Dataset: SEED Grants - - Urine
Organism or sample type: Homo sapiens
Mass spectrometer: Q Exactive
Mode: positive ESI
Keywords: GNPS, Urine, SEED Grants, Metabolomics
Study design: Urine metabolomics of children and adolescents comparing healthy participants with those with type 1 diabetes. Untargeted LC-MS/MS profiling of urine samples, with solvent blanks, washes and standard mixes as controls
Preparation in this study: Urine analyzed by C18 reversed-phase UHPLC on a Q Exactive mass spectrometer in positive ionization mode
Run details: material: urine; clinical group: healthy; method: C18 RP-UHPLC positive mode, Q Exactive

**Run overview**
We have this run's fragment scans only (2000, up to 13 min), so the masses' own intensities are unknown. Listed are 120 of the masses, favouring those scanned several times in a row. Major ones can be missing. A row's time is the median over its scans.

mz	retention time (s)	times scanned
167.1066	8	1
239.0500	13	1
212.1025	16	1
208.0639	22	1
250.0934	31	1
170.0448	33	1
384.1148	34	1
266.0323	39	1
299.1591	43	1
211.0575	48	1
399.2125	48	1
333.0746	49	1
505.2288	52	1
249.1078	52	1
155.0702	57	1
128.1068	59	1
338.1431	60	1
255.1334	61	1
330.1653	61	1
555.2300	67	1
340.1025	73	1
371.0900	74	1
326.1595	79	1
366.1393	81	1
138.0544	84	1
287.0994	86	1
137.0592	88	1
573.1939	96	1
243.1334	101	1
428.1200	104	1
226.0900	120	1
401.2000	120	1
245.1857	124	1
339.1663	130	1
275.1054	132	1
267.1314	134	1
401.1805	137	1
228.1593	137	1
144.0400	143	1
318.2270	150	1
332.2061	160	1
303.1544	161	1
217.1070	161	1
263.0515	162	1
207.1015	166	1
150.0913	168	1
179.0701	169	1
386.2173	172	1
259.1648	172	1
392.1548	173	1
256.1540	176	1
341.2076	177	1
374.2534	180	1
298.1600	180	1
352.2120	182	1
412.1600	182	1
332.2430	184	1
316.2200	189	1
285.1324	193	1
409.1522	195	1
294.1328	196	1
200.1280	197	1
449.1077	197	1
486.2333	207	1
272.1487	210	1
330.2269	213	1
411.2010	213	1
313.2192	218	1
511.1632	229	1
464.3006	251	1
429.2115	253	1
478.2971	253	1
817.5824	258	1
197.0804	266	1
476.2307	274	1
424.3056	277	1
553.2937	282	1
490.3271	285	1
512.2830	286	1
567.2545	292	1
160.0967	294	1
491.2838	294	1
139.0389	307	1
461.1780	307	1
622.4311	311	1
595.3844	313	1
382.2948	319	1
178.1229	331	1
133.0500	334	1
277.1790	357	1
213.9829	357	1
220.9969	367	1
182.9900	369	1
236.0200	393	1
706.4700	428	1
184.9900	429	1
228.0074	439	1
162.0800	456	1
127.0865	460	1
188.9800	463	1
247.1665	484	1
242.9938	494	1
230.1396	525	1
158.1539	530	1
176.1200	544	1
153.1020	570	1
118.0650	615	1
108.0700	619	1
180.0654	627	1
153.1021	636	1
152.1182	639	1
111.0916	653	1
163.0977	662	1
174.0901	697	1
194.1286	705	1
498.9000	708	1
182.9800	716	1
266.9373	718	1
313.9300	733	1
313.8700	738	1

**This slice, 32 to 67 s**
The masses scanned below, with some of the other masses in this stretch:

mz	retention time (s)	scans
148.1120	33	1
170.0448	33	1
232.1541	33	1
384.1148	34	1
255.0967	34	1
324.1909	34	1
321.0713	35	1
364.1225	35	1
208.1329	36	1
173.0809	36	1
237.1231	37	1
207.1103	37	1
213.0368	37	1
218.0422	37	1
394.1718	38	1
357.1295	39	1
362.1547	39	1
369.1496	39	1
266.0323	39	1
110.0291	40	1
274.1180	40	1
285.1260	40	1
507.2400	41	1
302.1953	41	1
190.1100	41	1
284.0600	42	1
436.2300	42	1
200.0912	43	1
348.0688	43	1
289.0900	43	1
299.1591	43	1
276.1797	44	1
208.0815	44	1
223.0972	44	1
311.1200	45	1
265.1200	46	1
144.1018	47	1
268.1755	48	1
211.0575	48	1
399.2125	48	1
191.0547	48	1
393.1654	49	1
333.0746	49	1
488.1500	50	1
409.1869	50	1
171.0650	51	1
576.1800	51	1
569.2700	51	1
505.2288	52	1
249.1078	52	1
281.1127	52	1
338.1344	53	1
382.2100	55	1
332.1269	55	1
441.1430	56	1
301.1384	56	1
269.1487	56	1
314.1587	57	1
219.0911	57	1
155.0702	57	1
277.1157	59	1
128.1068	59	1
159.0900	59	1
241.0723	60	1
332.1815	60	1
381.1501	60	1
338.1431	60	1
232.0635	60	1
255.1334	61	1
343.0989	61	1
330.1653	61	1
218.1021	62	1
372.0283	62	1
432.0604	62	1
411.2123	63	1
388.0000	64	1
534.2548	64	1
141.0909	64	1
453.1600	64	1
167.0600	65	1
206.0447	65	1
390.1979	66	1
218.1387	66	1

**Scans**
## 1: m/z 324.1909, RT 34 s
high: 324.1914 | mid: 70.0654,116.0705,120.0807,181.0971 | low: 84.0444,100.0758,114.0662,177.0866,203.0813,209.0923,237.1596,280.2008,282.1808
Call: Best ion formula, uncertain: C16H26N3O4+. Confidence 0.59.
Peak assignments: 324.1914: precursor | 282.1808: C14H24N3O3+ (C2H2O lost) | 280.2008: C15H26N3O2+ (CO2 lost) | 237.1596: C13H21N2O2+ (C3H5NO2 lost) | 209.0923: C10H13N2O3+ | 181.0971: C9H13N2O2+ | 177.0866: C6H13N2O4+ | 120.0807: C8H10N+ | 116.0705: C5H10NO2+ | 114.0662: C4H8N3O+ | 100.0758: C5H10NO+ | 84.0444: C4H6NO+ | 70.0654: C4H8N+

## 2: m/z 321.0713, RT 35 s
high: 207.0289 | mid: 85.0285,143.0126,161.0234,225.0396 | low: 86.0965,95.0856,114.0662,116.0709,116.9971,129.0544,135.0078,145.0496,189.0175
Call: Formula candidates: C14H13N2O7+ 0.77. The first would be C14H12N2O7 as [M+H]+. If C14H13N2O7+: fragments: 225.0396 C10H9O6+, 207.0289 C10H7O5+, 161.0234 C9H5O3+, 145.0496 C6H9O4+, 129.0544 C6H9O3+, 85.0285 C4H5O2+.

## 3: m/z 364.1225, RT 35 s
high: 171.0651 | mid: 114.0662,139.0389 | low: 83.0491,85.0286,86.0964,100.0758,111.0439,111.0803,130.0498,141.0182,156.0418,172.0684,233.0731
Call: C14H22NO10+; most likely C14H18O10 as [M+NH4]+. No structure assigned. Confidence 0.95.
Peak assignments: 171.0651: C8H11O4+ | 141.0182: C6H5O4+ | 139.0389: C7H7O3+ | 111.0439: C6H7O2+ | 85.0286: C4H5O2+

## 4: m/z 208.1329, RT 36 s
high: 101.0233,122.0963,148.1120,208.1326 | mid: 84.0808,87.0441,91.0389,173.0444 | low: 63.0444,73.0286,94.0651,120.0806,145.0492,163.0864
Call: Best ion formula, uncertain: C12H18NO2+. Confidence 0.89.
Peak assignments: 208.1326: precursor | 148.1120: C10H14N+ (C2H4O2 lost) | 122.0963: C8H12N+ (C4H6O2 lost) | 120.0806: C8H10N+ (C4H8O2 lost) | 94.0651: C6H8N+ | 87.0441: C4H7O2+ | 84.0808: C5H10N+ | 73.0286: C3H5O2+ | 63.0444: C2H7O2+

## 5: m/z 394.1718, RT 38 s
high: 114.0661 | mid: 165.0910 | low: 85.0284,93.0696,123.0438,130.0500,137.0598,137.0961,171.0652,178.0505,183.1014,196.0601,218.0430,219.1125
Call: By mass alone: 123.0438 C7H7O2+, 114.0661 C4H8N3O+, 85.0284 C4H5O2+. Formula candidates: C17H24N5O6+ 0.30.

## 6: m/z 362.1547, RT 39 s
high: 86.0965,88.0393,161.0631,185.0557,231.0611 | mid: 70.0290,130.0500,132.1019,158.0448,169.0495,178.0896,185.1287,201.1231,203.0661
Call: C14H24N3O8+; most likely C14H23N3O8 as [M+H]+. No structure assigned. Confidence 0.99.
Possible structures for C14H23N3O8 [M+H]+ (probability): Asp-Asp-Ile, CCC(C)C(NC(=O)C(CC(=O)O)NC(=O)C(N)CC(=O)O)C(=O)O 0.13 | Asp-Asp-Leu, CC(C)CC(NC(=O)C(CC(=O)O)NC(=O)C(N)CC(=O)O)C(=O)O 0.11 | other 0.76
Peak assignments: 231.0611: C8H11N2O6+ | 203.0661: C7H11N2O5+ | 201.1231: C9H17N2O3+ | 185.1287: C9H17N2O2+ | 185.0557: C7H9N2O4+ | 169.0495: C8H9O4+ | 158.0448: C6H8NO4+ | 132.1019: C6H14NO2+ | 130.0500: C5H8NO3+ | 88.0393: C3H6NO2+ | 86.0965: C5H12N+ | 70.0290: C3H4NO+

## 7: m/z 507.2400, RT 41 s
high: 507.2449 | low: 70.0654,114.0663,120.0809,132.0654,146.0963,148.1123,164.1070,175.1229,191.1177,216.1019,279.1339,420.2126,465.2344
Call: Best ion formula, uncertain: C22H36N4NaO8+. Another ion of the same compound would help confirm this. Confidence 0.60.
Peak assignments: 507.2449: precursor | 465.2344: C22H33N4O7+ | 420.2126: C21H30N3O6+ | 279.1339: C14H19N2O4+ | 216.1019: C13H14NO2+ | 191.1177: C11H15N2O+ | 175.1229: C11H15N2+ | 164.1070: C10H14NO+ | 148.1123: C10H14N+ | 146.0963: C10H12N+ | 132.0654: C5H10NO3+ | 120.0809: C8H10N+ | 114.0663: C4H8N3O+ | 70.0654: C4H8N+

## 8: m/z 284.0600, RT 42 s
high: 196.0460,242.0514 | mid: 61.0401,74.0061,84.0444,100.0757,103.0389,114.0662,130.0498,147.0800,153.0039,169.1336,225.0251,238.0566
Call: C9H18NO5S2+; most likely C9H17NO5S2 as [M+H]+. No structure assigned. Confidence 0.96. Class: Carboxylic acids and derivatives.
Possible structures for C9H17NO5S2 [M+H]+ (probability): CC(=O)NC(CSCCCS(C)(=O)=O)C(=O)O (in silico) 0.13 | 2-acetamido-3-(2-ethylsulfonylethylsulfanyl)propanoic acid, CCS(=O)(=O)CCSCC(NC(C)=O)C(=O)O 0.06 | other 0.81
Peak assignments: 242.0514: C7H16NO4S2+ (C2H2O lost) | 238.0566: C8H16NO3S2+ (CH2O2 lost) | 225.0251: C7H13O4S2+ (C2H5NO lost) | 196.0460: C6H14NO2S2+ (C3H4O3 lost) | 153.0039: C4H9O2S2+ | 130.0498: C5H8NO3+ | 103.0389: C4H7O3+ | 100.0757: C5H10NO+ | 84.0444: C4H6NO+ | 74.0061: C2H4NS+

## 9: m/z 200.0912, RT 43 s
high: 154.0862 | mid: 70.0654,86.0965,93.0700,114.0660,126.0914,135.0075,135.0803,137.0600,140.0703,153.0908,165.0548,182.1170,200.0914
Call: Ion formula C9H14NO4+; adduct and structure open. Confidence 0.96.
Peak assignments: 200.0914: precursor | 165.0548: C9H9O3+ (H2O + NH3 lost) | 154.0862: C8H12NO2+ (CH2O2 lost) | 140.0703: C7H10NO2+ (C2H4O2 lost) | 137.0600: C8H9O2+ (CH5NO2 lost) | 126.0914: C7H12NO+ (C2H2O3 lost) | 93.0700: C7H9+ | 86.0965: C5H12N+ | 70.0654: C4H8N+

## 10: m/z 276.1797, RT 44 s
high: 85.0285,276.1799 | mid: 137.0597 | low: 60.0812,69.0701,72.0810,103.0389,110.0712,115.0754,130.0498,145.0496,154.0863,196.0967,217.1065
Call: acylcarnitine; CAR 6:0;O; C13H25NO5; [M+H]+.
Peak assignments: 276.1799: precursor | 217.1065: C10H17O5+ (C3H9N lost) | 196.0967: C10H14NO3+ | 145.0496: C6H9O4+ | 137.0597: C8H9O2+ | 130.0498: C5H8NO3+ | 115.0754: C6H11O2+ | 103.0389: C4H7O3+ | 85.0285: C4H5O2+ | 72.0810: C4H10N+ | 69.0701: C5H9+ | 60.0812: C3H10N+

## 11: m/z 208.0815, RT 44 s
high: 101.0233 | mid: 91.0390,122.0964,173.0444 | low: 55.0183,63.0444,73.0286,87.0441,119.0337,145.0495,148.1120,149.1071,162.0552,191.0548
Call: Ion formula C7H14NO6+; adduct and structure open. Confidence 0.94.
Peak assignments: 173.0444: C7H9O5+ (H2O + NH3 lost) | 145.0495: C6H9O4+ (CH5NO2 lost) | 101.0233: C4H5O3+ | 91.0390: C3H7O3+ | 87.0441: C4H7O2+ | 73.0286: C3H5O2+ | 63.0444: C2H7O2+

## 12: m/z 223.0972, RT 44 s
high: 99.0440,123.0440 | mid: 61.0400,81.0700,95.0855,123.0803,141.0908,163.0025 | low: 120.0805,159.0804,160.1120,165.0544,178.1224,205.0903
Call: Mass differences fit CH2O2 + H2O to 159.0804. Formula candidates: C12H15O4+ 0.71. The first would be C12H14O4 as [M+H]+. If C12H15O4+: fragment formulas: 165.0544 C9H9O3+, 159.0804 C11H11O+, 141.0908 C8H13O2+, 123.0803 C8H11O+, 123.0440 C7H7O2+, 99.0440 C5H7O2+, 95.0855 C7H11+, 81.0700 C6H9+.

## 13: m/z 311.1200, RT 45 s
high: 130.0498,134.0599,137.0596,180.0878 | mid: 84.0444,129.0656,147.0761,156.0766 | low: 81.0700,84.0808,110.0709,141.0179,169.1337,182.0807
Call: By mass alone: 169.1337 C9H17N2O+, 147.0761 C5H11N2O3+, 130.0498 C5H8NO3+, 129.0656 C5H9N2O2+, 110.0709 C5H8N3+, 84.0808 C5H10N+, 84.0444 C4H6NO+, 81.0700 C6H9+. Commonly read as 84.0444 (glutamate or glutamine fragment), though other structures fit.

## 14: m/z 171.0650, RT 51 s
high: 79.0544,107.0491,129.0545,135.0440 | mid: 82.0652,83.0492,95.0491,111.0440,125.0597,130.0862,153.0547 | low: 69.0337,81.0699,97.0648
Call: Ion formula C8H11O4+; adduct and structure open. Confidence 1.00.
Peak assignments: 153.0547: C8H9O3+ (H2O lost) | 135.0440: C8H7O2+ (2 H2O lost) | 129.0545: C6H9O3+ (C2H2O lost) | 125.0597: C7H9O2+ (CH2O2 lost) | 111.0440: C6H7O2+ (C2H4O2 lost) | 107.0491: C7H7O+ (CH2O2 + H2O lost) | 97.0648: C6H9O+ (C2H2O3 lost) | 95.0491: C6H7O+ (C2H4O3 lost) | 83.0492: C5H7O+ (C3H4O3 lost) | 81.0699: C6H9+ (C2H2O4 lost) | 79.0544: C6H7+ (C2H4O4 lost) | 69.0337: C4H5O+

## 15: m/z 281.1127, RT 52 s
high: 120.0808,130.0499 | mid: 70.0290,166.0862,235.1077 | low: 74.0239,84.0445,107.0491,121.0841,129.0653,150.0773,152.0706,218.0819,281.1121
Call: Ion formula C13H17N2O5+; adduct and structure open. Confidence 1.00.
Peak assignments: 281.1121: precursor | 235.1077: C12H15N2O3+ (CH2O2 lost) | 218.0819: C12H12NO3+ (CH5NO2 lost) | 166.0862: C9H12NO2+ | 152.0706: C8H10NO2+ | 130.0499: C5H8NO3+ | 129.0653: C5H9N2O2+ | 120.0808: C8H10N+ | 107.0491: C7H7O+ | 84.0445: C4H6NO+ | 74.0239: C2H4NO2+ | 70.0290: C3H4NO+

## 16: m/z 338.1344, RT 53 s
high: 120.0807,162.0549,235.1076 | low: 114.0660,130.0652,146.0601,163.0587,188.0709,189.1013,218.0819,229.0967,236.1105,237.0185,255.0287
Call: C15H20N3O6+; most likely C15H19N3O6 as [M+H]+. No structure assigned. Confidence 0.99.
Possible structures for C15H19N3O6 [M+H]+ (probability): Asp-Phe-Gly, NC(CC(=O)O)C(=O)NC(Cc1ccccc1)C(=O)NCC(=O)O 0.09 | NC(CC(=O)NC(Cc1ccccc1)C(=O)NCC(=O)O)C(=O)O (in silico) 0.04 | other 0.87
Peak assignments: 235.1076: C12H15N2O3+ | 229.0967: C13H13N2O2+ | 218.0819: C12H12NO3+ | 189.1013: C11H13N2O+ | 188.0709: C11H10NO2+ | 162.0549: C9H8NO2+ | 146.0601: C9H8NO+ | 130.0652: C9H8N+ | 120.0807: C8H10N+ | 114.0660: C4H8N3O+

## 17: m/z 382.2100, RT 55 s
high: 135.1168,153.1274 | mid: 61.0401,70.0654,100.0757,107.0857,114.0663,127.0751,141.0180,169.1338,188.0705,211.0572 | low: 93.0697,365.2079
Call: By mass alone: 169.1338 C9H17N2O+, 153.1274 C10H17O+, 135.1168 C10H15+, 127.0751 C7H11O2+, 114.0663 C4H8N3O+, 107.0857 C8H11+, 100.0757 C5H10NO+, 93.0697 C7H9+, 70.0654 C4H8N+. Commonly read as 70.0654 (proline immonium), though other structures fit.

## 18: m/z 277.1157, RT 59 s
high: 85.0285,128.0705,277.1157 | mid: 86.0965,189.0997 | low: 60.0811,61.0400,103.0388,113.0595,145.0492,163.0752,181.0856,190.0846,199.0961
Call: Best ion formula, uncertain: C12H18N2NaO4+. Confidence 0.56.
Peak assignments: 277.1157: precursor | 199.0961: C10H15O4+ (C2H3N2Na lost) | 190.0846: C9H13NNaO2+ (C3H5NO2 lost) | 189.0997: C9H14N2NaO+ (C3H4O3 lost) | 181.0856: C10H13O3+ (C2H5N2NaO lost) | 163.0752: C10H11O2+ | 145.0492: C6H9O4+ | 128.0705: C6H10NO2+ | 113.0595: C6H9O2+ | 103.0388: C4H7O3+ | 86.0965: C5H12N+ | 85.0285: C4H5O2+ | 60.0811: C3H10N+

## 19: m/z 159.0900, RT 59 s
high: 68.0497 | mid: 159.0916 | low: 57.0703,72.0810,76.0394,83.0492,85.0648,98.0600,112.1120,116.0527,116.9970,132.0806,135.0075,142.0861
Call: C10H11N2+; most likely C10H10N2 as [M+H]+. No structure assigned. Confidence 0.85.
Peak assignments: 159.0916: precursor | 132.0806: C9H10N+ (HCN lost) | 68.0497: C4H6N+ (C6H5N lost)

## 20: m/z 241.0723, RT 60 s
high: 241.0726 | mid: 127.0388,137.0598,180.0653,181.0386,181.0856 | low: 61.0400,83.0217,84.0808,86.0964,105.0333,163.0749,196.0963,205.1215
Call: By mass alone: 127.0388 C6H7O3+, 86.0964 C5H12N+, 84.0808 C5H10N+. Commonly read as 86.0964 (leucine or isoleucine immonium), 84.0808 (lysine or pipecolate immonium), though other structures fit.

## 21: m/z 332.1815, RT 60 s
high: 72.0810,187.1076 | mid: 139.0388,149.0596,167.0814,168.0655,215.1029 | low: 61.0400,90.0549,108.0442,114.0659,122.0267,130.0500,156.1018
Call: [M+H]+ of C14H25N3O6; a weak lead is Asp-Val-Val, CC(C)C(NC(=O)C(NC(=O)C(N)CC(=O)O)C(C)C)C(=O)O or something close to it. Confidence 0.51.
Possible structures for C14H25N3O6 [M+H]+ (probability): Asp-Val-Val, CC(C)C(NC(=O)C(NC(=O)C(N)CC(=O)O)C(C)C)C(=O)O 0.15 | Val-Asp-Val, CC(C)C(N)C(=O)NC(CC(=O)O)C(=O)NC(C(=O)O)C(C)C 0.03 | other 0.82
Peak assignments: 215.1029: C9H15N2O4+ | 187.1076: C8H15N2O3+ | 168.0655: C8H10NO3+ | 167.0814: C8H11N2O2+ | 156.1018: C8H14NO2+ | 149.0596: C9H9O2+ | 139.0388: C7H7O3+ | 130.0500: C5H8NO3+ | 114.0659: C4H8N3O+ | 108.0442: C6H6NO+ | 90.0549: C3H8NO2+ | 72.0810: C4H10N+

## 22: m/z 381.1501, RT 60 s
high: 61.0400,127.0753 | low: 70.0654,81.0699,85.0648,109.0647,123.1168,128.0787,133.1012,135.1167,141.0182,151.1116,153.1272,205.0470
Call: Formula candidates: C14H25N2O10+ 0.81. The first would be C14H24N2O10 as [M+H]+. If C14H25N2O10+: fragments: 141.0182 C6H5O4+, 127.0753 C7H11O2+, 109.0647 C7H9O+, 85.0648 C5H9O+, 81.0699 C6H9+, 70.0654 C4H8N+.

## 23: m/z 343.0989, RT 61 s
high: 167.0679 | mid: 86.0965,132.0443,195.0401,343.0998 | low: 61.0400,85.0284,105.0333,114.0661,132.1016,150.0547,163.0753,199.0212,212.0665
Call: Mass differences fit C6H8O6 to 167.0679. By mass alone: 114.0661 C4H8N3O+, 86.0965 C5H12N+, 85.0284 C4H5O2+. Commonly read as 86.0965 (leucine or isoleucine immonium), though other structures fit. Formula candidates: C11H15N6O7+ 0.10.

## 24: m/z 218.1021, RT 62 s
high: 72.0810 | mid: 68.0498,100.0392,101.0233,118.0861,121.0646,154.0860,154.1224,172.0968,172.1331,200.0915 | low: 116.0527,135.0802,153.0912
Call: Tentatively 2-(3-carboxypropanoylamino)-3-methylbutanoic acid, CC(C)C(NC(=O)CCC(=O)O)C(=O)O (C9H15NO5, [M+H]+). Confidence 0.69.
Possible structures for C9H15NO5 [M+H]+ (probability): 2-(3-carboxypropanoylamino)-3-methylbutanoic acid, CC(C)C(NC(=O)CCC(=O)O)C(=O)O 0.69 | other 0.31
Peak assignments: 200.0915: C9H14NO4+ (H2O lost) | 172.0968: C8H14NO3+ (CH2O2 lost) | 154.0860: C8H12NO2+ (CH2O2 + H2O lost) | 121.0646: C8H9O+ | 118.0861: C5H12NO2+ | 101.0233: C4H5O3+ | 100.0392: C4H6NO2+ | 72.0810: C4H10N+ | 68.0498: C4H6N+

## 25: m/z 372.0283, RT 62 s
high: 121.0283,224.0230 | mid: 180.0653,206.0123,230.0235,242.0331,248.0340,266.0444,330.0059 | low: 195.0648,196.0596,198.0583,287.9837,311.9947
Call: Unknown.

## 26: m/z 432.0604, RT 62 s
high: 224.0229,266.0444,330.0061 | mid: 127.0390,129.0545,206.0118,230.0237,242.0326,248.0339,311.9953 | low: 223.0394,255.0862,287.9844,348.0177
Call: By mass alone: 129.0545 C6H9O3+, 127.0390 C6H7O3+.

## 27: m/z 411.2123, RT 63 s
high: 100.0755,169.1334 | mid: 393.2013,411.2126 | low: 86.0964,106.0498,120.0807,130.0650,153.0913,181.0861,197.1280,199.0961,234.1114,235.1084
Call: C20H31N2O7+ fits the precursor's mass; [M+H]+ of C20H30N2O7. Structure not assigned.
Peak assignments: 411.2126: precursor | 393.2013: C20H29N2O6+ (H2O lost) | 235.1084: C12H15N2O3+ | 234.1114: C13H16NO3+ | 199.0961: C10H15O4+ | 197.1280: C10H17N2O2+ | 181.0861: C10H13O3+ | 169.1334: C9H17N2O+ | 153.0913: C9H13O2+ | 130.0650: C9H8N+ | 120.0807: C8H10N+ | 106.0498: C3H8NO3+ | 100.0755: C5H10NO+ | 86.0964: C5H12N+

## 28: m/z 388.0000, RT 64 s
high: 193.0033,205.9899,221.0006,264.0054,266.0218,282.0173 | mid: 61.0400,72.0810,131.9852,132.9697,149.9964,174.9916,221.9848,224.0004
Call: Probably not a sample metabolite as such: iron adduct ion, FeC18H10N3O4+. Confidence 0.78.

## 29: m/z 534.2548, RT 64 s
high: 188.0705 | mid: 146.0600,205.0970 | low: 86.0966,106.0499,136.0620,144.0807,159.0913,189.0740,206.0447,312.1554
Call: Ion formula C25H36N5O8+; adduct and structure open. Confidence 0.90.
Peak assignments: 206.0447: C10H8NO4+ | 205.0970: C11H13N2O2+ | 188.0705: C11H10NO2+ | 146.0600: C9H8NO+ | 106.0499: C3H8NO3+

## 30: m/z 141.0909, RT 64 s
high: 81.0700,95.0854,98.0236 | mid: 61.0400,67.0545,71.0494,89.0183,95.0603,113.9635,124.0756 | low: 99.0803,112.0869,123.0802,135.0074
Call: C8H13O2+; most likely C8H12O2 as [M+H]+. No structure assigned.

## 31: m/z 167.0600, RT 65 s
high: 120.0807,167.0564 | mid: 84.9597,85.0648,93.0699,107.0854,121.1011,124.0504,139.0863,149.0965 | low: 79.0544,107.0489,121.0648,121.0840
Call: By mass alone: 85.0648 C5H9O+.

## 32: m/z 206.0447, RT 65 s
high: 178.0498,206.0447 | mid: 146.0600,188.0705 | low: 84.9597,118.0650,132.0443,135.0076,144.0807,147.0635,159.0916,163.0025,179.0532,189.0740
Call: Likely xanthurenic acid, O=C(O)c1cc(O)c2cccc(O)c2n1 (C10H7NO4, [M+H]+). Confidence 0.74. Class: Quinolines and derivatives.
Possible structures for C10H7NO4 [M+H]+ (probability): xanthurenic acid, O=C(O)c1cc(O)c2cccc(O)c2n1 0.74 | other 0.26
Peak assignments: 206.0447: precursor | 178.0498: C9H8NO3+ (CO lost) | 118.0650: C8H8N+ (C2O4 lost)

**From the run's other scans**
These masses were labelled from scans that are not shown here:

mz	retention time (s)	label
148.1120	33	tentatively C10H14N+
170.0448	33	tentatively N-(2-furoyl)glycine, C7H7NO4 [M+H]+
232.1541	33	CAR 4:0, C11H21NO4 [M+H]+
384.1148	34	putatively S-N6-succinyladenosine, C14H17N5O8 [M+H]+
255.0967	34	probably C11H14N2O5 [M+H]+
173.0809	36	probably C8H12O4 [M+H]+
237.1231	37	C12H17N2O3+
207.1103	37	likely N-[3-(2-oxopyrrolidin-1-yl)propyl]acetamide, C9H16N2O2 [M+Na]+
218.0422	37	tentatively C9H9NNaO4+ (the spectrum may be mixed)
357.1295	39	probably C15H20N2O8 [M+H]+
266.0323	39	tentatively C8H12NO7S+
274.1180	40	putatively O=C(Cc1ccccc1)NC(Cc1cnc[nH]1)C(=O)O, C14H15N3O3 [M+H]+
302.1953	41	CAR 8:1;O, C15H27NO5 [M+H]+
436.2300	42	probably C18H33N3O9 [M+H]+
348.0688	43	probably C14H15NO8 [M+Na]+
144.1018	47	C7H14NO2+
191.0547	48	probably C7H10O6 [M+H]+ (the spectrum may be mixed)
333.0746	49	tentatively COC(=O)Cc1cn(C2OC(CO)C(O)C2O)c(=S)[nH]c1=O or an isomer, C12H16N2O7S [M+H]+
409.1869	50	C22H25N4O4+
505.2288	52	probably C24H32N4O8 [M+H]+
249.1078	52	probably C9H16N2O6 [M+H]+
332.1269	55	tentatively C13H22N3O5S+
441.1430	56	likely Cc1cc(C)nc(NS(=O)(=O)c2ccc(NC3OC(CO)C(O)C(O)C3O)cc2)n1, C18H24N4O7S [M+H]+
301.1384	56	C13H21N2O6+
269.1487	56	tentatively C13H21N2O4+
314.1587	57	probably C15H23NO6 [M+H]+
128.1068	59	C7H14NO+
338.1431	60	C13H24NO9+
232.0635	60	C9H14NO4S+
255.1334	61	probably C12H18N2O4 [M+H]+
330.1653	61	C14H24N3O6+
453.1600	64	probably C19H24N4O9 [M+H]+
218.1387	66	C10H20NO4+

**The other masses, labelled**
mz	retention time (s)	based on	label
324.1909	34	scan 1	tentatively C16H26N3O4+
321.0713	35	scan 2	not assigned
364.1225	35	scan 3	probably C14H18O10 [M+NH4]+
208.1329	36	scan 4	tentatively C12H18NO2+
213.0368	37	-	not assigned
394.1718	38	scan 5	not assigned
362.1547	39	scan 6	probably C14H23N3O8 [M+H]+
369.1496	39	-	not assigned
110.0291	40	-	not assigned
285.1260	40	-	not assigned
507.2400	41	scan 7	tentatively C22H36N4NaO8+
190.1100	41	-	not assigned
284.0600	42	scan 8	probably C9H17NO5S2 [M+H]+
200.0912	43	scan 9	C9H14NO4+
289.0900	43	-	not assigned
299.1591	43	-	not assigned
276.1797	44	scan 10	CAR 6:0;O, C13H25NO5 [M+H]+
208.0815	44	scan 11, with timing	probably [M+NH4]+ of the molecule that gives 191.0547 (C7H10O6)
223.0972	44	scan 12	not assigned
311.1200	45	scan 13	not assigned
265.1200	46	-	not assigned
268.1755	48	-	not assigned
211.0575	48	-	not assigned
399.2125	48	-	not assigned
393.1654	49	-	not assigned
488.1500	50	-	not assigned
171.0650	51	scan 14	C8H11O4+
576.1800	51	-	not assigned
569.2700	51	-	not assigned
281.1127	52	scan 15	C13H17N2O5+
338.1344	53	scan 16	probably C15H19N3O6 [M+H]+
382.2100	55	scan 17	not assigned
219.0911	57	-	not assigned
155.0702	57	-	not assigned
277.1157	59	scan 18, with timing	probably [M+Na]+ of the molecule that gives 255.1334 (C12H18N2O4)
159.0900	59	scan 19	probably C10H10N2 [M+H]+
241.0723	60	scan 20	not assigned
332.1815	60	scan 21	tentatively Asp-Val-Val or an isomer, C14H25N3O6 [M+H]+
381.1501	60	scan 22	not assigned
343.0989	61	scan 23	not assigned
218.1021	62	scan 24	tentatively 2-(3-carboxypropanoylamino)-3-methylbutanoic acid, C9H15NO5 [M+H]+
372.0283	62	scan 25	not assigned
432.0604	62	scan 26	not assigned
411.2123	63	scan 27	probably C20H30N2O7 [M+H]+
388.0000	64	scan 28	probably an iron adduct ion
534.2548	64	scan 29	C25H36N5O8+
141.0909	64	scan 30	probably C8H12O2 [M+H]+
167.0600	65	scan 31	not assigned
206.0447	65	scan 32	likely xanthurenic acid, C10H7NO4 [M+H]+
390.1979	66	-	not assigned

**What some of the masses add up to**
- At 48 s, 2 masses probably come from one molecule, C7H10O6: 191.0547 [M+H]+ and 208.0815 [M+NH4]+.
- At 61 s, 2 masses probably come from one molecule, C12H18N2O4: 255.1334 [M+H]+ and 277.1157 [M+Na]+.